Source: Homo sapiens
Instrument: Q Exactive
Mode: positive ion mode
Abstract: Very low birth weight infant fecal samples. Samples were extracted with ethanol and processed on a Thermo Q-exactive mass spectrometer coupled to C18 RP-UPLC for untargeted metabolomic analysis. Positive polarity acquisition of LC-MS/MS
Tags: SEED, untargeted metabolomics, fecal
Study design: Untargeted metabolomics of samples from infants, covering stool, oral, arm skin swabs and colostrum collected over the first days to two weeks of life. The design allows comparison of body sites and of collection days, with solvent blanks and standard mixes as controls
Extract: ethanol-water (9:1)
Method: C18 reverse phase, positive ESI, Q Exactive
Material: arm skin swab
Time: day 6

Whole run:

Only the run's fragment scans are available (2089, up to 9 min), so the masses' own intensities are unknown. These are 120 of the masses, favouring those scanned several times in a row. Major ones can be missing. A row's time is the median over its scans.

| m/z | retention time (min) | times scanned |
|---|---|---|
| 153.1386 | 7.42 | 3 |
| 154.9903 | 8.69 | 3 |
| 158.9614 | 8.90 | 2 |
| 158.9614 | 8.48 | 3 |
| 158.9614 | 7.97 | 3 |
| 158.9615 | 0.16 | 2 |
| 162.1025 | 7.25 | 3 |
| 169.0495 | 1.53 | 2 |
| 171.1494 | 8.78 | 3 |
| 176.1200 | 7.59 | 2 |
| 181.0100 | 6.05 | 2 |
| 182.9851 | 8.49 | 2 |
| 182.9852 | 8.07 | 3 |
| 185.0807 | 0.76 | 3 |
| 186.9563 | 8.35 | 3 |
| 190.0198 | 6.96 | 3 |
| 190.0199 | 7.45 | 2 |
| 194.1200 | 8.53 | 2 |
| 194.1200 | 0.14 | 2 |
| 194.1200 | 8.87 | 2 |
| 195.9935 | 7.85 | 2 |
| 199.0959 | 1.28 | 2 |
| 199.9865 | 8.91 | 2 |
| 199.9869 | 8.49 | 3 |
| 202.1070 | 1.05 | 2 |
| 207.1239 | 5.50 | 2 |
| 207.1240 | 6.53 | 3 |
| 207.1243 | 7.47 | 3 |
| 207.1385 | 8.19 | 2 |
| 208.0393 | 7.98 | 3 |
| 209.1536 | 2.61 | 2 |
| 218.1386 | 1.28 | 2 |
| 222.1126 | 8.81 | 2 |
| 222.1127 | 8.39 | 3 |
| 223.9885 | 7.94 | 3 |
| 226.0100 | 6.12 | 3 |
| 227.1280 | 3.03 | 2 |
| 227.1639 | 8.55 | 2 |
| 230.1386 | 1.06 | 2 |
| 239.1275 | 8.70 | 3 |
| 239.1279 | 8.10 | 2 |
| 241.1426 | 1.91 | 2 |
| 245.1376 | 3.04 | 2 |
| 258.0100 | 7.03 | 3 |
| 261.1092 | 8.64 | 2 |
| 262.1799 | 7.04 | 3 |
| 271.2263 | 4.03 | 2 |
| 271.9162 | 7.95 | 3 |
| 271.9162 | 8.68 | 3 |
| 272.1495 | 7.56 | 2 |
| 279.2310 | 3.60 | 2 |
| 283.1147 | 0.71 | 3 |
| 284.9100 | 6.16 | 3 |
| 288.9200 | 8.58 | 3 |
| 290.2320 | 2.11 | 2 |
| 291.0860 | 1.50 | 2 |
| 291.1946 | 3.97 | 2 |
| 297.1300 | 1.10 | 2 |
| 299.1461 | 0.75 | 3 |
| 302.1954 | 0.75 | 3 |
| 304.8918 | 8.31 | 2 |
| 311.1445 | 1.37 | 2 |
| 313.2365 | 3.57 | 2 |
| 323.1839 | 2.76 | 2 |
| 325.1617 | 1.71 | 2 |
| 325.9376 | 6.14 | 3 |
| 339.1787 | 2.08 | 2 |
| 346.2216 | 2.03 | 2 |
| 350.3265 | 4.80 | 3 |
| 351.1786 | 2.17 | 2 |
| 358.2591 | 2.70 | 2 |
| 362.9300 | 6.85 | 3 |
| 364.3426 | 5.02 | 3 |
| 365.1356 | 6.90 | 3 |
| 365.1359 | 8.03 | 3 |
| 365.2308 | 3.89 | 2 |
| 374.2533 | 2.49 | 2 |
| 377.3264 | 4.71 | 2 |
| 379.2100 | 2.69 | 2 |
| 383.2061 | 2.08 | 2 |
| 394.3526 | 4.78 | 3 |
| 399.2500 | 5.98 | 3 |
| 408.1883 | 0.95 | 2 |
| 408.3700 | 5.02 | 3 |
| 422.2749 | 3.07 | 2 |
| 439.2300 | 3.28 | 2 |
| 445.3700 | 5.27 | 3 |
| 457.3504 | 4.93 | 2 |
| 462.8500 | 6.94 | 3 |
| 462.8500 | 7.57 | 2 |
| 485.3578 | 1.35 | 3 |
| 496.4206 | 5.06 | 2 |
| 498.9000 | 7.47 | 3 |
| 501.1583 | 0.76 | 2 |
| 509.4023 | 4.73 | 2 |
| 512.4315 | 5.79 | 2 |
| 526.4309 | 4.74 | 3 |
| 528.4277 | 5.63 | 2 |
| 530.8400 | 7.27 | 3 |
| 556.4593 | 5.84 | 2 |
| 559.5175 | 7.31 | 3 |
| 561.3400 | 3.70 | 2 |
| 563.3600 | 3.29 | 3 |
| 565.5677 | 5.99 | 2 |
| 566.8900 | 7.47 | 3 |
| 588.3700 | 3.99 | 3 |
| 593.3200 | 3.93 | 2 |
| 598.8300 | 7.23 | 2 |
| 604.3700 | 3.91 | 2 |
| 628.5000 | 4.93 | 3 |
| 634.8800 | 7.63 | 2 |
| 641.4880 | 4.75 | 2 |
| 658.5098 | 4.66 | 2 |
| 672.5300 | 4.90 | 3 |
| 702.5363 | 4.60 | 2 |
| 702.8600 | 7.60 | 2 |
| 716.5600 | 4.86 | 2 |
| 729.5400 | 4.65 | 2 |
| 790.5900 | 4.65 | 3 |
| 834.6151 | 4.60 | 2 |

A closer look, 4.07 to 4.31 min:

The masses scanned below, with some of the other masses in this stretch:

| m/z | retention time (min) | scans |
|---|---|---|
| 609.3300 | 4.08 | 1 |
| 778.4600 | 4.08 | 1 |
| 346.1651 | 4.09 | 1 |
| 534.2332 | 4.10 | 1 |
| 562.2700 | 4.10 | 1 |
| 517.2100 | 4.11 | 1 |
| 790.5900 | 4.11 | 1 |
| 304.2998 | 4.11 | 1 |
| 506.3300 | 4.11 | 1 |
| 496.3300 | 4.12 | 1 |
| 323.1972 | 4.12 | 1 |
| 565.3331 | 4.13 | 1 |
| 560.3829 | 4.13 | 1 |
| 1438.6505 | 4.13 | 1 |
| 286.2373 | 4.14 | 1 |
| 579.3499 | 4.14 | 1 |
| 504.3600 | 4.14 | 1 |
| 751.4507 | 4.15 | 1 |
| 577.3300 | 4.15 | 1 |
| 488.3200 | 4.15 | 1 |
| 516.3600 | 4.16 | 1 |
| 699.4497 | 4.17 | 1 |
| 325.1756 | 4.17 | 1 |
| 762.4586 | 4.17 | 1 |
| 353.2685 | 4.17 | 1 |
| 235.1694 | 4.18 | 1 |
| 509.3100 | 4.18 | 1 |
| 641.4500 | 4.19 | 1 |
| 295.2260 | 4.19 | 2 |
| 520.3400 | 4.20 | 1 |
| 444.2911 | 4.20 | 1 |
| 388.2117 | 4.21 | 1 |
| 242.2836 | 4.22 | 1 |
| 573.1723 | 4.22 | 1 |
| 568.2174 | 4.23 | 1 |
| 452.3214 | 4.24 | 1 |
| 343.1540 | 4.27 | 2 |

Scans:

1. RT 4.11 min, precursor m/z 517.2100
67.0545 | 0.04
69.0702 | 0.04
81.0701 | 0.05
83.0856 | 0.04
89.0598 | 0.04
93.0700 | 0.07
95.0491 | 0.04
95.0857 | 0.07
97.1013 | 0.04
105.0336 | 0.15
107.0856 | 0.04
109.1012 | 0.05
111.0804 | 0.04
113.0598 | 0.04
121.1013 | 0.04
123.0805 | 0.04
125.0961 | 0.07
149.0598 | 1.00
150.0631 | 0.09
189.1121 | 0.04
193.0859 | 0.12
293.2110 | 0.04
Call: Best ion formula, uncertain: C27H33O10+. Confidence 0.64.
Annotated peaks:
- 193.0859 C11H13O3+
- 149.0598 C9H9O2+
- 113.0598 C6H9O2+
- 111.0804 C7H11O+
- 109.1012 C8H13+
- 105.0336 C7H5O+
- 95.0857 C7H11+
- 93.0700 C7H9+
- 83.0856 C6H11+
- 81.0701 C6H9+
- 69.0702 C5H9+
Structure candidates for C27H32O10 [M+H]+, most likely first:
- O=C(CCCC(=O)OCCOCCOC(=O)c1ccccc1)OCCOCCOC(=O)c1ccccc1 (in silico): 0.11
- none of these: 0.89

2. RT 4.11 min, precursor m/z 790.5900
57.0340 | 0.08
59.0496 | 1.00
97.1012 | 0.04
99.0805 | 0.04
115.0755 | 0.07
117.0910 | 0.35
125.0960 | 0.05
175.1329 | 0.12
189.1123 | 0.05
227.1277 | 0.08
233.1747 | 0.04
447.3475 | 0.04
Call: Likely CC(O)COC(C)COC(C)COC(C)COC(C)COC(C)COC(C)COC(C)COC(C)COC(C)COC(C)COC(C)COC(C)CO (C39H80O14, [M+NH4]+). Confidence 0.75. Class: Organooxygen compounds.
Annotated peaks:
- 233.1747 C12H25O4+
- 227.1277 C12H19O4+
- 189.1123 C9H17O4+
- 175.1329 C9H19O3+
- 117.0910 C6H13O2+
- 115.0755 C6H11O2+
- 97.1012 C7H13+
- 59.0496 C3H7O+
- 57.0340 C3H5O+
Structure candidates for C39H80O14 [M+NH4]+, most likely first:
- CC(O)COC(C)COC(C)COC(C)COC(C)COC(C)COC(C)COC(C)COC(C)COC(C)COC(C)COC(C)COC(C)CO: 0.75
- none of these: 0.25

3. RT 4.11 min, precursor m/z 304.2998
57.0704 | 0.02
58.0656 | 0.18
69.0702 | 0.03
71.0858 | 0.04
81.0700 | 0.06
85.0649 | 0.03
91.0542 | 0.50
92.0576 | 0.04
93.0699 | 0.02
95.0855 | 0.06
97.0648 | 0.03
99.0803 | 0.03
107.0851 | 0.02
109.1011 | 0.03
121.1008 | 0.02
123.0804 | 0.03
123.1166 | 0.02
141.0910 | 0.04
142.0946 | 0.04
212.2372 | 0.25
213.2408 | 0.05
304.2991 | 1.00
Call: [M]+ of C21H38N; probably Benzododecinium, CCCCCCCCCCCC[N+](C)(C)Cc1ccccc1 or a near isomer. A better scan would help confirm this. Confidence 0.73.
Annotated peaks:
- 304.2991 C21H38N+ precursor
- 212.2372 C14H30N+
- 123.1166 C9H15+
- 109.1011 C8H13+
- 107.0851 C8H11+
- 95.0855 C7H11+
- 93.0699 C7H9+
- 91.0542 C7H7+
- 81.0700 C6H9+
- 71.0858 C5H11+
- 69.0702 C5H9+
- 58.0656 C3H8N+
- 57.0704 C4H9+

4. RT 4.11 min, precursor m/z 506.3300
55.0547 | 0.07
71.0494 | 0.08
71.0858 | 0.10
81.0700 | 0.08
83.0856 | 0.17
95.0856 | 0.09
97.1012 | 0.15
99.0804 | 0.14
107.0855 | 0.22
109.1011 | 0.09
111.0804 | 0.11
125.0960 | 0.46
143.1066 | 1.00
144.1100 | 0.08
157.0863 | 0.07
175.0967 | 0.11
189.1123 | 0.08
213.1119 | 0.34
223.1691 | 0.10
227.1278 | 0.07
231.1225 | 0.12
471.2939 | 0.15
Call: Best ion formula, uncertain: C25H48NO9+. Confidence 0.59.
Annotated peaks:
- 471.2939 C25H43O8+
- 231.1225 C11H19O5+
- 227.1278 C12H19O4+
- 223.1691 C14H23O2+
- 213.1119 C11H17O4+
- 189.1123 C9H17O4+
- 175.0967 C8H15O4+
- 157.0863 C8H13O3+
- 143.1066 C8H15O2+
- 111.0804 C7H11O+
- 109.1011 C8H13+
- 107.0855 C8H11+
- 99.0804 C6H11O+
- 97.1012 C7H13+
- 95.0856 C7H11+
- 83.0856 C6H11+
- 81.0700 C6H9+
- 71.0858 C5H11+
- 71.0494 C4H7O+
- 55.0547 C4H7+

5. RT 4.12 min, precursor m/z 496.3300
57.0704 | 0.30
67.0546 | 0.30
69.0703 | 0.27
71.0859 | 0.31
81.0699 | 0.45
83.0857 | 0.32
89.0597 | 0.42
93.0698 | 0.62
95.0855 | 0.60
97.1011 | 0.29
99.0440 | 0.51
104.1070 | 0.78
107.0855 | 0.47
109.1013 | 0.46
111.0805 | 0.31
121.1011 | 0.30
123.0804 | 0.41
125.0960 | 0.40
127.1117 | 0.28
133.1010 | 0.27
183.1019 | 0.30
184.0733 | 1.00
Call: Fragments with one fitting formula: 133.1010 C10H13+, 109.1013 C8H13+, 107.0855 C8H11+, 104.1070 C5H14NO+, 97.1011 C7H13+, 95.0855 C7H11+, 93.0698 C7H9+, 89.0597 C4H9O2+, 83.0857 C6H11+, 81.0699 C6H9+, 71.0859 C5H11+, 69.0703 C5H9+, 67.0546 C5H7+, 57.0704 C4H9+. Often a marker: 104.1070 (choline), 89.0597 (polyethylene glycol unit); isomers are possible. Formula candidates: C24H50NO7S+ 0.15.

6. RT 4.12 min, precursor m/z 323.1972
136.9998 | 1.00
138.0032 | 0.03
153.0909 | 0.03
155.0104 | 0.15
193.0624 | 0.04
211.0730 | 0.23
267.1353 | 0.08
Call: Likely butyl 3-dibutoxyphosphorylpropanoate, CCCCOC(=O)CCP(=O)(OCCCC)OCCCC (C15H31O5P, [M+H]+). Confidence 0.73. Class: Organic phosphonic acids and derivatives.
Annotated peaks:
- 267.1353 C11H24O5P+
- 211.0730 C7H16O5P+
- 193.0624 C7H14O4P+
- 155.0104 C3H8O5P+
- 136.9998 C3H6O4P+
Structure candidates for C15H31O5P [M+H]+, most likely first:
- butyl 3-dibutoxyphosphorylpropanoate, CCCCOC(=O)CCP(=O)(OCCCC)OCCCC: 0.73
- none of these: 0.27

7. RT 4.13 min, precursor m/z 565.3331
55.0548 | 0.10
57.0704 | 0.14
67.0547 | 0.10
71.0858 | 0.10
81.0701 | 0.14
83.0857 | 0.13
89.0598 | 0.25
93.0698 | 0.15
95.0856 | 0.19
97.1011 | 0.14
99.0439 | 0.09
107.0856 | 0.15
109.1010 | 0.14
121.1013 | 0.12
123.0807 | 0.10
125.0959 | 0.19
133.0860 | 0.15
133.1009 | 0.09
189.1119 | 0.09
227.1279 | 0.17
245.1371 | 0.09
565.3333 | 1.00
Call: Best ion formula, uncertain: C29H50NaO9+. Another ion of the same compound would help confirm this. Confidence 0.70.
Annotated peaks:
- 565.3333 C29H50NaO9+ precursor
- 227.1279 C12H19O4+
- 189.1119 C9H17O4+
- 133.1009 C10H13+
- 133.0860 C6H13O3+
- 109.1010 C8H13+
- 107.0856 C8H11+
- 99.0439 C5H7O2+
- 97.1011 C7H13+
- 95.0856 C7H11+
- 93.0698 C7H9+
- 89.0598 C4H9O2+
- 83.0857 C6H11+
- 81.0701 C6H9+
- 71.0858 C5H11+
- 67.0547 C5H7+
- 57.0704 C4H9+
- 55.0548 C4H7+

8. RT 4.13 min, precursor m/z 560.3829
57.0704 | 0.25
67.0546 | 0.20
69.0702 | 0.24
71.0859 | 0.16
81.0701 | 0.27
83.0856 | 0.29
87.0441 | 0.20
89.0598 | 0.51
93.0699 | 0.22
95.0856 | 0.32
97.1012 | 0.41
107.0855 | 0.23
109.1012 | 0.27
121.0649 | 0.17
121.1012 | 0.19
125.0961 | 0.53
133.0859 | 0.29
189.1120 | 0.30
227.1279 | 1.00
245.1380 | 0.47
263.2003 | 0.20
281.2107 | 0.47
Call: Best ion formula, uncertain: C29H54NO9+. A better scan would help confirm this. Confidence 0.73.
Annotated peaks:
- 281.2107 C17H29O3+
- 263.2003 C17H27O2+
- 245.1380 C12H21O5+
- 227.1279 C12H19O4+
- 189.1120 C9H17O4+
- 133.0859 C6H13O3+
- 121.0649 C8H9O+
- 109.1012 C8H13+
- 107.0855 C8H11+
- 97.1012 C7H13+
- 95.0856 C7H11+
- 93.0699 C7H9+
- 89.0598 C4H9O2+
- 87.0441 C4H7O2+
- 83.0856 C6H11+
- 81.0701 C6H9+
- 71.0859 C5H11+
- 69.0702 C5H9+
- 67.0546 C5H7+
- 57.0704 C4H9+

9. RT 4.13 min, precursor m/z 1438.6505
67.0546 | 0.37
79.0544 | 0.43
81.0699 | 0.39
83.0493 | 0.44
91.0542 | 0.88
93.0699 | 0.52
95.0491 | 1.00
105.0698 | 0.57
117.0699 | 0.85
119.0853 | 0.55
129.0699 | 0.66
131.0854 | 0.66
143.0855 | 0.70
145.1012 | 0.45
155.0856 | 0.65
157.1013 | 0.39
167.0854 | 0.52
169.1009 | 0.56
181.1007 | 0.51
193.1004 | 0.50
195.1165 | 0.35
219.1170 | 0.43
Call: Fragments with one fitting formula: 169.1009 C13H13+, 157.1013 C12H13+, 155.0856 C12H11+, 145.1012 C11H13+, 143.0855 C11H11+, 131.0854 C10H11+, 129.0699 C10H9+, 119.0853 C9H11+, 117.0699 C9H9+, 105.0698 C8H9+, 93.0699 C7H9+, 91.0542 C7H7+, 81.0699 C6H9+, 79.0544 C6H7+, 67.0546 C5H7+. Often a marker: 91.0542 (benzyl or tropylium); isomers are possible.

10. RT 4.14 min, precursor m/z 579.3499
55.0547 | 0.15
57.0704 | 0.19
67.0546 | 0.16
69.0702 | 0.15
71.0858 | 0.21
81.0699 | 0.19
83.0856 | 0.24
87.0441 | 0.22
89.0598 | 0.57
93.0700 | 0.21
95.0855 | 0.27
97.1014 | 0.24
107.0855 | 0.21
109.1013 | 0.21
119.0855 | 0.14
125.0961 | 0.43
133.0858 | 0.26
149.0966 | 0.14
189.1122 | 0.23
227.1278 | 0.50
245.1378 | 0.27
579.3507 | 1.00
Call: Best ion formula, uncertain: C30H52NaO9+. Another ion of the same compound would help confirm this. Confidence 0.62.
Annotated peaks:
- 579.3507 C30H52NaO9+ precursor
- 245.1378 C12H21O5+
- 227.1278 C12H19O4+
- 189.1122 C9H17O4+
- 149.0966 C10H13O+
- 133.0858 C6H13O3+
- 119.0855 C9H11+
- 109.1013 C8H13+
- 107.0855 C8H11+
- 97.1014 C7H13+
- 95.0855 C7H11+
- 93.0700 C7H9+
- 89.0598 C4H9O2+
- 87.0441 C4H7O2+
- 83.0856 C6H11+
- 81.0699 C6H9+
- 71.0858 C5H11+
- 69.0702 C5H9+
- 67.0546 C5H7+
- 57.0704 C4H9+
- 55.0547 C4H7+

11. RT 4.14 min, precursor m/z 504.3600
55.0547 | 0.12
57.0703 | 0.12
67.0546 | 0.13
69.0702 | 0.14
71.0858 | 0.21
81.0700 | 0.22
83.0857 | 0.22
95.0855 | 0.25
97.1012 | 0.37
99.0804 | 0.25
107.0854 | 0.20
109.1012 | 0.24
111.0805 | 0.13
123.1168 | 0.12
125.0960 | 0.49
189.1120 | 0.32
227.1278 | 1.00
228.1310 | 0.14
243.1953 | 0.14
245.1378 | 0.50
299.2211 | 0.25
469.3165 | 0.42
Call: Fragments with one fitting formula: 123.1168 C9H15+, 109.1012 C8H13+, 107.0854 C8H11+, 97.1012 C7H13+, 95.0855 C7H11+, 83.0857 C6H11+, 81.0700 C6H9+, 71.0858 C5H11+, 69.0702 C5H9+, 67.0546 C5H7+, 57.0703 C4H9+, 55.0547 C4H7+.

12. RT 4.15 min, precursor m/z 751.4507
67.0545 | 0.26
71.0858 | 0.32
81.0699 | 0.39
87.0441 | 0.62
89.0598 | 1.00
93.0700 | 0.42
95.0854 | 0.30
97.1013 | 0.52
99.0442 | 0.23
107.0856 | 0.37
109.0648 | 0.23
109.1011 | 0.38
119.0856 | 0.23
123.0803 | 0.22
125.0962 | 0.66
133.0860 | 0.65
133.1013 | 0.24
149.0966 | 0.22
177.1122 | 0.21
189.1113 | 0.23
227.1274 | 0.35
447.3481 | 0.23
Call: Fragments with one fitting formula: 149.0966 C10H13O+, 133.1013 C10H13+, 119.0856 C9H11+, 109.1011 C8H13+, 107.0856 C8H11+, 97.1013 C7H13+, 95.0854 C7H11+, 93.0700 C7H9+, 89.0598 C4H9O2+, 87.0441 C4H7O2+, 81.0699 C6H9+, 71.0858 C5H11+, 67.0545 C5H7+. Often a marker: 89.0598 (polyethylene glycol unit); isomers are possible. Formula candidates: C41H68O10P+ 0.10.

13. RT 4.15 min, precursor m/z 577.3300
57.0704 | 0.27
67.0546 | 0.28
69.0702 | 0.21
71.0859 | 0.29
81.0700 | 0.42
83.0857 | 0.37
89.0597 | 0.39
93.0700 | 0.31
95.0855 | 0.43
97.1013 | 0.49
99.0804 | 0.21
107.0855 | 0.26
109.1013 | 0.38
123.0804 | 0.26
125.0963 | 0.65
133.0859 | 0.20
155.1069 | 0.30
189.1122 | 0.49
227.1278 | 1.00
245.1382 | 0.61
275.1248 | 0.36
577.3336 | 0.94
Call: Fragments with one fitting formula: 109.1013 C8H13+, 107.0855 C8H11+, 97.1013 C7H13+, 95.0855 C7H11+, 93.0700 C7H9+, 89.0597 C4H9O2+, 83.0857 C6H11+, 81.0700 C6H9+, 71.0859 C5H11+, 69.0702 C5H9+, 67.0546 C5H7+, 57.0704 C4H9+. Often a marker: 89.0597 (polyethylene glycol unit); isomers are possible. Formula candidates: C32H50O7P+ 0.23.

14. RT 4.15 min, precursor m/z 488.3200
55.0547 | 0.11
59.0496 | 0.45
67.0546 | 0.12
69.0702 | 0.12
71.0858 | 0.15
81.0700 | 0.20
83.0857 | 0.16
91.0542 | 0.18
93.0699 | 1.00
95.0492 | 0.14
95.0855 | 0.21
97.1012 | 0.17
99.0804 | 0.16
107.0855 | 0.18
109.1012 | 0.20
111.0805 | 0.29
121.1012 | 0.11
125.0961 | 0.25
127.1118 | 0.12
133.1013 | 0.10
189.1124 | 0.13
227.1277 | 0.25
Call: Fragments with one fitting formula: 133.1013 C10H13+, 109.1012 C8H13+, 107.0855 C8H11+, 97.1012 C7H13+, 95.0855 C7H11+, 93.0699 C7H9+, 91.0542 C7H7+, 83.0857 C6H11+, 81.0700 C6H9+, 71.0858 C5H11+, 69.0702 C5H9+, 67.0546 C5H7+, 59.0496 C3H7O+, 55.0547 C4H7+. Often a marker: 91.0542 (benzyl or tropylium); isomers are possible. Formula candidates: C25H46NO8+ 0.27. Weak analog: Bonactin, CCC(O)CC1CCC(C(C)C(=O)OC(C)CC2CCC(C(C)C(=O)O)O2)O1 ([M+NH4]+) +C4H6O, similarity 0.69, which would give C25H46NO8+.

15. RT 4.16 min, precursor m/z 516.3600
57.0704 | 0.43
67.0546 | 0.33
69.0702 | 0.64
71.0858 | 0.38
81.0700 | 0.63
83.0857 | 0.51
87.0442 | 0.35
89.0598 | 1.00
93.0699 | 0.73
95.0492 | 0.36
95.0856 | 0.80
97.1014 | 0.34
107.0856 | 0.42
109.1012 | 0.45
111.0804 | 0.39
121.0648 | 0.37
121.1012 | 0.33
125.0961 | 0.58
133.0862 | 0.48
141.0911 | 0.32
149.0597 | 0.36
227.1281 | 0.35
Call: Fragments with one fitting formula: 109.1012 C8H13+, 107.0856 C8H11+, 97.1014 C7H13+, 95.0856 C7H11+, 93.0699 C7H9+, 89.0598 C4H9O2+, 87.0442 C4H7O2+, 83.0857 C6H11+, 81.0700 C6H9+, 71.0858 C5H11+, 69.0702 C5H9+, 67.0546 C5H7+, 57.0704 C4H9+. Often a marker: 89.0598 (polyethylene glycol unit); isomers are possible.

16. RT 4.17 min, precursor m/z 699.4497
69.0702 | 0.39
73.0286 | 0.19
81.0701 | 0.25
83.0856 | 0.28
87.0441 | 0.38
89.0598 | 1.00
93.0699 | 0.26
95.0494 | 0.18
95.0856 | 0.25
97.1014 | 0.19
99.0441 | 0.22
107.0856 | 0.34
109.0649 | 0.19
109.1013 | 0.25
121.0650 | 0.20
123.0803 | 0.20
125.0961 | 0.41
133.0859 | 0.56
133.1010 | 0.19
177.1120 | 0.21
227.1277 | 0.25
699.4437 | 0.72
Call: Fragments with one fitting formula: 133.1010 C10H13+, 109.1013 C8H13+, 107.0856 C8H11+, 97.1014 C7H13+, 95.0856 C7H11+, 93.0699 C7H9+, 89.0598 C4H9O2+, 87.0441 C4H7O2+, 83.0856 C6H11+, 81.0701 C6H9+, 73.0286 C3H5O2+, 69.0702 C5H9+. Often a marker: 89.0598 (polyethylene glycol unit); isomers are possible.

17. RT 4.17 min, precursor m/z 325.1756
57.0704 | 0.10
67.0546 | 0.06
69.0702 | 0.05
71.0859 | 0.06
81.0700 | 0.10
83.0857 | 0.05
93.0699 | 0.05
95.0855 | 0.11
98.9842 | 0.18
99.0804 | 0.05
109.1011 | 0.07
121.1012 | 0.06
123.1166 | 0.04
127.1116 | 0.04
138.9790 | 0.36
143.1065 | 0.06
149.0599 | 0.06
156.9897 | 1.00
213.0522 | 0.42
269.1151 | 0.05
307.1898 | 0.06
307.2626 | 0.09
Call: Ion C14H30O6P+, likely [M+H]+ of C14H29O6P; structure open. Confidence 0.86.
Annotated peaks:
- 269.1151 C10H22O6P+
- 213.0522 C6H14O6P+
- 156.9897 C2H6O6P+
- 149.0599 C9H9O2+
- 143.1065 C8H15O2+
- 138.9790 C2H4O5P+
- 127.1116 C8H15O+
- 123.1166 C9H15+
- 109.1011 C8H13+
- 99.0804 C6H11O+
- 98.9842 H4O4P+
- 95.0855 C7H11+
- 93.0699 C7H9+
- 83.0857 C6H11+
- 81.0700 C6H9+
- 71.0859 C5H11+
- 69.0702 C5H9+
- 67.0546 C5H7+
- 57.0704 C4H9+

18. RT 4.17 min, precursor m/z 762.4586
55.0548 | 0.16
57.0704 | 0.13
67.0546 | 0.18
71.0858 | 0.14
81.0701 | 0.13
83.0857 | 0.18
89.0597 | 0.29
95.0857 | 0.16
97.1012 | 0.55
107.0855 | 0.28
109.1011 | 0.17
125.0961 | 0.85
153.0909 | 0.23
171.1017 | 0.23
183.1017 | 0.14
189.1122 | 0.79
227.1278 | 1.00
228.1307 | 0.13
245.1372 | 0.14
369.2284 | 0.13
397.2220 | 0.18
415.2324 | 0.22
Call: Fragments with one fitting formula: 109.1011 C8H13+, 107.0855 C8H11+, 97.1012 C7H13+, 95.0857 C7H11+, 89.0597 C4H9O2+, 83.0857 C6H11+, 81.0701 C6H9+, 71.0858 C5H11+, 67.0546 C5H7+, 57.0704 C4H9+, 55.0548 C4H7+. Often a marker: 89.0597 (polyethylene glycol unit); isomers are possible.

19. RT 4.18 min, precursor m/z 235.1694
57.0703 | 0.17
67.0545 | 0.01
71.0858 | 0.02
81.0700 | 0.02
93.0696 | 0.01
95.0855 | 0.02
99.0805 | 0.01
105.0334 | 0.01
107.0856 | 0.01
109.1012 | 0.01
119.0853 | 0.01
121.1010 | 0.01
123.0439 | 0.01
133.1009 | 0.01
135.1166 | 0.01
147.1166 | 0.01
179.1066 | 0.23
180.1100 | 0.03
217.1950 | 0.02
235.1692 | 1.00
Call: Likely 3,5-Ditert-butyl-4-hydroxybenzaldehyde, CC(C)(C)c1cc(C=O)cc(C(C)(C)C)c1O (C15H22O2, [M+H]+). Confidence 0.84.
Annotated peaks:
- 235.1692 C15H23O2+ precursor
- 179.1066 C11H15O2+ (piece *c1cc(C=O)cc(C(C)(C)C)c1O)
- 133.1009 C10H13+
- 123.0439 C7H7O2+
- 109.1012 C8H13+
- 99.0805 C6H11O+
- 95.0855 C7H11+
- 81.0700 C6H9+
- 71.0858 C5H11+
- 57.0703 C4H9+ (piece *C(C)(C)C)
Structure candidates for C15H22O2 [M+H]+, most likely first:
- 3,5-Ditert-butyl-4-hydroxybenzaldehyde, CC(C)(C)c1cc(C=O)cc(C(C)(C)C)c1O: 0.84
- 3,5-Di-tert-butylsalicylaldehyde, CC(C)(C)c1cc(C=O)c(O)c(C(C)(C)C)c1: 0.06
- none of these: 0.10

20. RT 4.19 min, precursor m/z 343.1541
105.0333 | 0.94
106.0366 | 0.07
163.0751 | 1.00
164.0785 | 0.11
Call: Tentatively Di(propylene glycol) dibenzoate, CC(COCC(C)OC(=O)c1ccccc1)OC(=O)c1ccccc1 (C20H22O5, [M+H]+). Confidence 0.61. Class: Benzene and substituted derivatives.
Annotated peaks:
- 163.0751 C10H11O2+
- 105.0333 C7H5O+
Structure candidates for C20H22O5 [M+H]+, most likely first:
- Di(propylene glycol) dibenzoate, CC(COCC(C)OC(=O)c1ccccc1)OC(=O)c1ccccc1: 0.61
- 2-(2-benzoyloxypropoxy)propyl benzoate, CC(COC(=O)c1ccccc1)OCC(C)OC(=O)c1ccccc1: 0.11
- 3-(3-benzoyloxypropoxy)propyl benzoate, O=C(OCCCOCCCOC(=O)c1ccccc1)c1ccccc1: 0.10
- 2-(1-benzoyloxypropan-2-yloxy)propyl benzoate, CC(COC(=O)c1ccccc1)OC(C)COC(=O)c1ccccc1: 0.09
- none of these: 0.09

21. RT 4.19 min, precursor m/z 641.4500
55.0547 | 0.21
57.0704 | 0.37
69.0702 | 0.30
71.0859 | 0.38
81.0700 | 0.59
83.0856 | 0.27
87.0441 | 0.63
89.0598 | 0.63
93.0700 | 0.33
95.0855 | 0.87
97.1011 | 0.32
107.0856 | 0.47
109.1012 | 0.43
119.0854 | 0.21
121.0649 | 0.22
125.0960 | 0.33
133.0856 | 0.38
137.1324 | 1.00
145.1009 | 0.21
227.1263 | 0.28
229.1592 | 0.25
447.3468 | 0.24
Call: Fragments with one fitting formula: 145.1009 C11H13+, 137.1324 C10H17+, 119.0854 C9H11+, 109.1012 C8H13+, 107.0856 C8H11+, 97.1011 C7H13+, 95.0855 C7H11+, 93.0700 C7H9+, 89.0598 C4H9O2+, 87.0441 C4H7O2+, 83.0856 C6H11+, 81.0700 C6H9+, 71.0859 C5H11+, 69.0702 C5H9+, 57.0704 C4H9+, 55.0547 C4H7+. Often a marker: 89.0598 (polyethylene glycol unit); isomers are possible.

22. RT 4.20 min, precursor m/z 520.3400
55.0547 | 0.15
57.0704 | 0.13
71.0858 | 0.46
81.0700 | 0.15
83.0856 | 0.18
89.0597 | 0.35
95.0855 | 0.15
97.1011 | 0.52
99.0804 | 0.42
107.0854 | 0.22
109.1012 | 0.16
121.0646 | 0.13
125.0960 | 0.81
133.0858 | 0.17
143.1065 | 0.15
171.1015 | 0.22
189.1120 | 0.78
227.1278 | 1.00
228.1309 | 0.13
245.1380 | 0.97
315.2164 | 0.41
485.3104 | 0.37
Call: Best ion formula, uncertain: C26H51NO7P+. A better scan would help confirm this. Confidence 0.73.
Annotated peaks:
- 227.1278 C12H19O4+
- 189.1120 C9H17O4+
- 171.1015 C9H15O3+
- 143.1065 C8H15O2+
- 121.0646 C8H9O+
- 109.1012 C8H13+
- 107.0854 C8H11+
- 99.0804 C6H11O+
- 97.1011 C7H13+
- 95.0855 C7H11+
- 83.0856 C6H11+
- 81.0700 C6H9+
- 71.0858 C5H11+
- 57.0704 C4H9+
- 55.0547 C4H7+

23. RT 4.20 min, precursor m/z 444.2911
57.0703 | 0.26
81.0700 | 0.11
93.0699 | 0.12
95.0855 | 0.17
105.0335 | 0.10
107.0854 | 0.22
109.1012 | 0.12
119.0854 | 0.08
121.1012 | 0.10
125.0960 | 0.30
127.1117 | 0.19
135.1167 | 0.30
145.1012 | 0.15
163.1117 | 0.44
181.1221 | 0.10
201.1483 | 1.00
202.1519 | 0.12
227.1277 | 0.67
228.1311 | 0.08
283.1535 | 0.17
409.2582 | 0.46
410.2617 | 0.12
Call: Fragments with one fitting formula: 145.1012 C11H13+, 135.1167 C10H15+, 119.0854 C9H11+, 109.1012 C8H13+, 107.0854 C8H11+, 95.0855 C7H11+, 93.0699 C7H9+, 81.0700 C6H9+, 57.0703 C4H9+.

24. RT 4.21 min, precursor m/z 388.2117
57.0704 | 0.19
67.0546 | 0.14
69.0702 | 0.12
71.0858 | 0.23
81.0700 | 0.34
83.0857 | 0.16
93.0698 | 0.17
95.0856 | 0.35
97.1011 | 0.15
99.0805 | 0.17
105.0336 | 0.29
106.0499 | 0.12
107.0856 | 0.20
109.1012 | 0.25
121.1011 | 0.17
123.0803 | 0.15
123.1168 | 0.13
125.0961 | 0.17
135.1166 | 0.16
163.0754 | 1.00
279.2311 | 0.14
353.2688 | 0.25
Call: Composition C22H30NO5+; not identified further. A better scan would help confirm this. Confidence 0.96.
Annotated peaks:
- 163.0754 C10H11O2+
- 135.1166 C10H15+
- 123.1168 C9H15+
- 109.1012 C8H13+
- 107.0856 C8H11+
- 105.0336 C7H5O+
- 99.0805 C6H11O+
- 97.1011 C7H13+
- 95.0856 C7H11+
- 93.0698 C7H9+
- 83.0857 C6H11+
- 81.0700 C6H9+
- 71.0858 C5H11+
- 69.0702 C5H9+
- 67.0546 C5H7+
- 57.0704 C4H9+

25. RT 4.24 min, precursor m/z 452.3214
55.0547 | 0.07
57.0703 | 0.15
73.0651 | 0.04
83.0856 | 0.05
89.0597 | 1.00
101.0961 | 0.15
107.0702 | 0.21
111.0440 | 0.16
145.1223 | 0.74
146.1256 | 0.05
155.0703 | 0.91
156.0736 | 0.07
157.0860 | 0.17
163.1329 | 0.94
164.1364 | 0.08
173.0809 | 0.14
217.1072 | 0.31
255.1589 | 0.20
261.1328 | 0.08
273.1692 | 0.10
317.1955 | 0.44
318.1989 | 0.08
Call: Likely Bis[2-(2-butoxyethoxy)ethyl] hexandioate, CCCCOCCOCCOC(=O)CCCCC(=O)OCCOCCOCCCC (C22H42O8, [M+NH4]+). Confidence 0.71.
Annotated peaks:
- 217.1072 C10H17O5+
- 173.0809 C8H13O4+
- 163.1329 C8H19O3+ (piece *OCCOCCOCCCC)
- 157.0860 C8H13O3+
- 155.0703 C8H11O3+
- 145.1223 C8H17O2+ (piece *CCOCCOCCCC)
- 111.0440 C6H7O2+
- 107.0702 C4H11O3+
- 101.0961 C6H13O+ (piece *CCOCCCC)
- 89.0597 C4H9O2+
- 83.0856 C6H11+
- 73.0651 C4H9O+ (piece *OCCCC)
- 57.0703 C4H9+ (piece *CCCC)
- 55.0547 C4H7+
Structure candidates for C22H42O8 [M+NH4]+, most likely first:
- Bis[2-(2-butoxyethoxy)ethyl] hexandioate, CCCCOCCOCCOC(=O)CCCCC(=O)OCCOCCOCCCC: 0.71
- bis[2-(2-butoxyethoxy)ethyl] 2-propylpropanedioate, CCCCOCCOCCOC(=O)C(CCC)C(=O)OCCOCCOCCCC: 0.03
- none of these: 0.26

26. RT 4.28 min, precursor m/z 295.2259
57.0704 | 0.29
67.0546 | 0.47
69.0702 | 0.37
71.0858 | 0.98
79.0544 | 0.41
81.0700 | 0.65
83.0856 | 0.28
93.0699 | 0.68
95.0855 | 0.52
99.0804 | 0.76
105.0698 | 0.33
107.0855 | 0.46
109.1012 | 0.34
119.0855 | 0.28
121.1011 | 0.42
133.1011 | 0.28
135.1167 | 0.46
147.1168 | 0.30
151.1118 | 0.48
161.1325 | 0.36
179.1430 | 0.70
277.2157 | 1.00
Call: A weak lead: FA 18:3;O, C18H30O3, [M+H]+. Confidence 0.55.
Annotated peaks:
- 277.2157 C18H29O2+
- 179.1430 C12H19O+
- 161.1325 C12H17+
- 151.1118 C10H15O+
- 147.1168 C11H15+
- 135.1167 C10H15+
- 133.1011 C10H13+
- 119.0855 C9H11+
- 109.1012 C8H13+
- 107.0855 C8H11+
- 105.0698 C8H9+
- 99.0804 C6H11O+
- 95.0855 C7H11+
- 93.0699 C7H9+
- 83.0856 C6H11+
- 81.0700 C6H9+
- 79.0544 C6H7+
- 71.0858 C5H11+
- 69.0702 C5H9+
- 67.0546 C5H7+
- 57.0704 C4H9+

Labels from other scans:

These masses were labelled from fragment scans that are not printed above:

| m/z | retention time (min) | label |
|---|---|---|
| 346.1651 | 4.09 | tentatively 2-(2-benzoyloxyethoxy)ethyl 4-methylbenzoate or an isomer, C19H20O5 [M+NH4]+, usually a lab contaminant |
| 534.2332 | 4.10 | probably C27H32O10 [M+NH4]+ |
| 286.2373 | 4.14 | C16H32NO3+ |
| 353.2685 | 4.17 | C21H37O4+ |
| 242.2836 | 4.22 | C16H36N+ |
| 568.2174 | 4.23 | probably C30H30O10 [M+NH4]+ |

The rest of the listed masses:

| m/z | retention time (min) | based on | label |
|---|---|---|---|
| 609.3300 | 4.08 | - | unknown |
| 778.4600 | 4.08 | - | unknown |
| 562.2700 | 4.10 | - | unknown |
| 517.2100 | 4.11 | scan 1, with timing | probably [M+H]+ of the molecule that gives 534.2332 (C27H32O10) |
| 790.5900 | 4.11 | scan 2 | likely CC(O)COC(C)COC(C)COC(C)COC(C)COC(C)COC(C)COC(C)COC(C)COC(C)COC(C)COC(C)COC(C)CO, C39H80O14 [M+NH4]+, usually a lab contaminant |
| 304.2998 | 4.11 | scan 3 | likely Benzododecinium or an isomer, C21H38N [M]+, usually a lab contaminant |
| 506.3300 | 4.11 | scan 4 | tentatively C25H48NO9+ |
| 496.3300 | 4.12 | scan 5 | unknown |
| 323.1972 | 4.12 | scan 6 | likely butyl 3-dibutoxyphosphorylpropanoate, C15H31O5P [M+H]+, usually a lab contaminant |
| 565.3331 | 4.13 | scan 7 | tentatively C29H50NaO9+ |
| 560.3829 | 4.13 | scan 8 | tentatively C29H54NO9+ |
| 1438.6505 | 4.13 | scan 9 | unknown |
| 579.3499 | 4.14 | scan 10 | tentatively C30H52NaO9+ |
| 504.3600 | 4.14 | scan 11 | unknown |
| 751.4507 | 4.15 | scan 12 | unknown |
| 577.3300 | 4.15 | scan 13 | unknown |
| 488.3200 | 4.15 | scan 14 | unknown |
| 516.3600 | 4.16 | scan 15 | unknown |
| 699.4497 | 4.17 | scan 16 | unknown |
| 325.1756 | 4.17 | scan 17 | probably C14H29O6P [M+H]+ |
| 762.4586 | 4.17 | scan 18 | unknown |
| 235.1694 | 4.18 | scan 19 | likely 3,5-Ditert-butyl-4-hydroxybenzaldehyde, C15H22O2 [M+H]+, usually a lab contaminant |
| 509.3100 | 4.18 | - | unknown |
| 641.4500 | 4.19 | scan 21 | unknown |
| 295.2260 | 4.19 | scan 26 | tentatively FA 18:3;O, C18H30O3 [M+H]+ |
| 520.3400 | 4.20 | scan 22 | tentatively C26H51NO7P+ |
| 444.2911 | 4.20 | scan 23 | unknown |
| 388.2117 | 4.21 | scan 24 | probably C22H30NO5+ |
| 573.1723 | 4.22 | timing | probably [M+Na]+ of the molecule that gives 568.2174 (C30H30O10) |
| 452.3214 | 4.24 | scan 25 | likely Bis[2-(2-butoxyethoxy)ethyl] hexandioate, C22H42O8 [M+NH4]+, usually a lab contaminant |
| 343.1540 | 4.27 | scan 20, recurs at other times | tentatively Di(propylene glycol) dibenzoate, C20H22O5 [M+H]+, usually a lab contaminant (perhaps background, or a peak's tail) |

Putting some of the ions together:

- At 4.10 min, 2 masses probably come from one molecule, C27H32O10: 534.2332 [M+NH4]+ and 517.2100 [M+H]+.
- At 4.23 min, 2 masses probably come from one molecule, C30H30O10: 568.2174 [M+NH4]+ and 573.1723 [M+Na]+.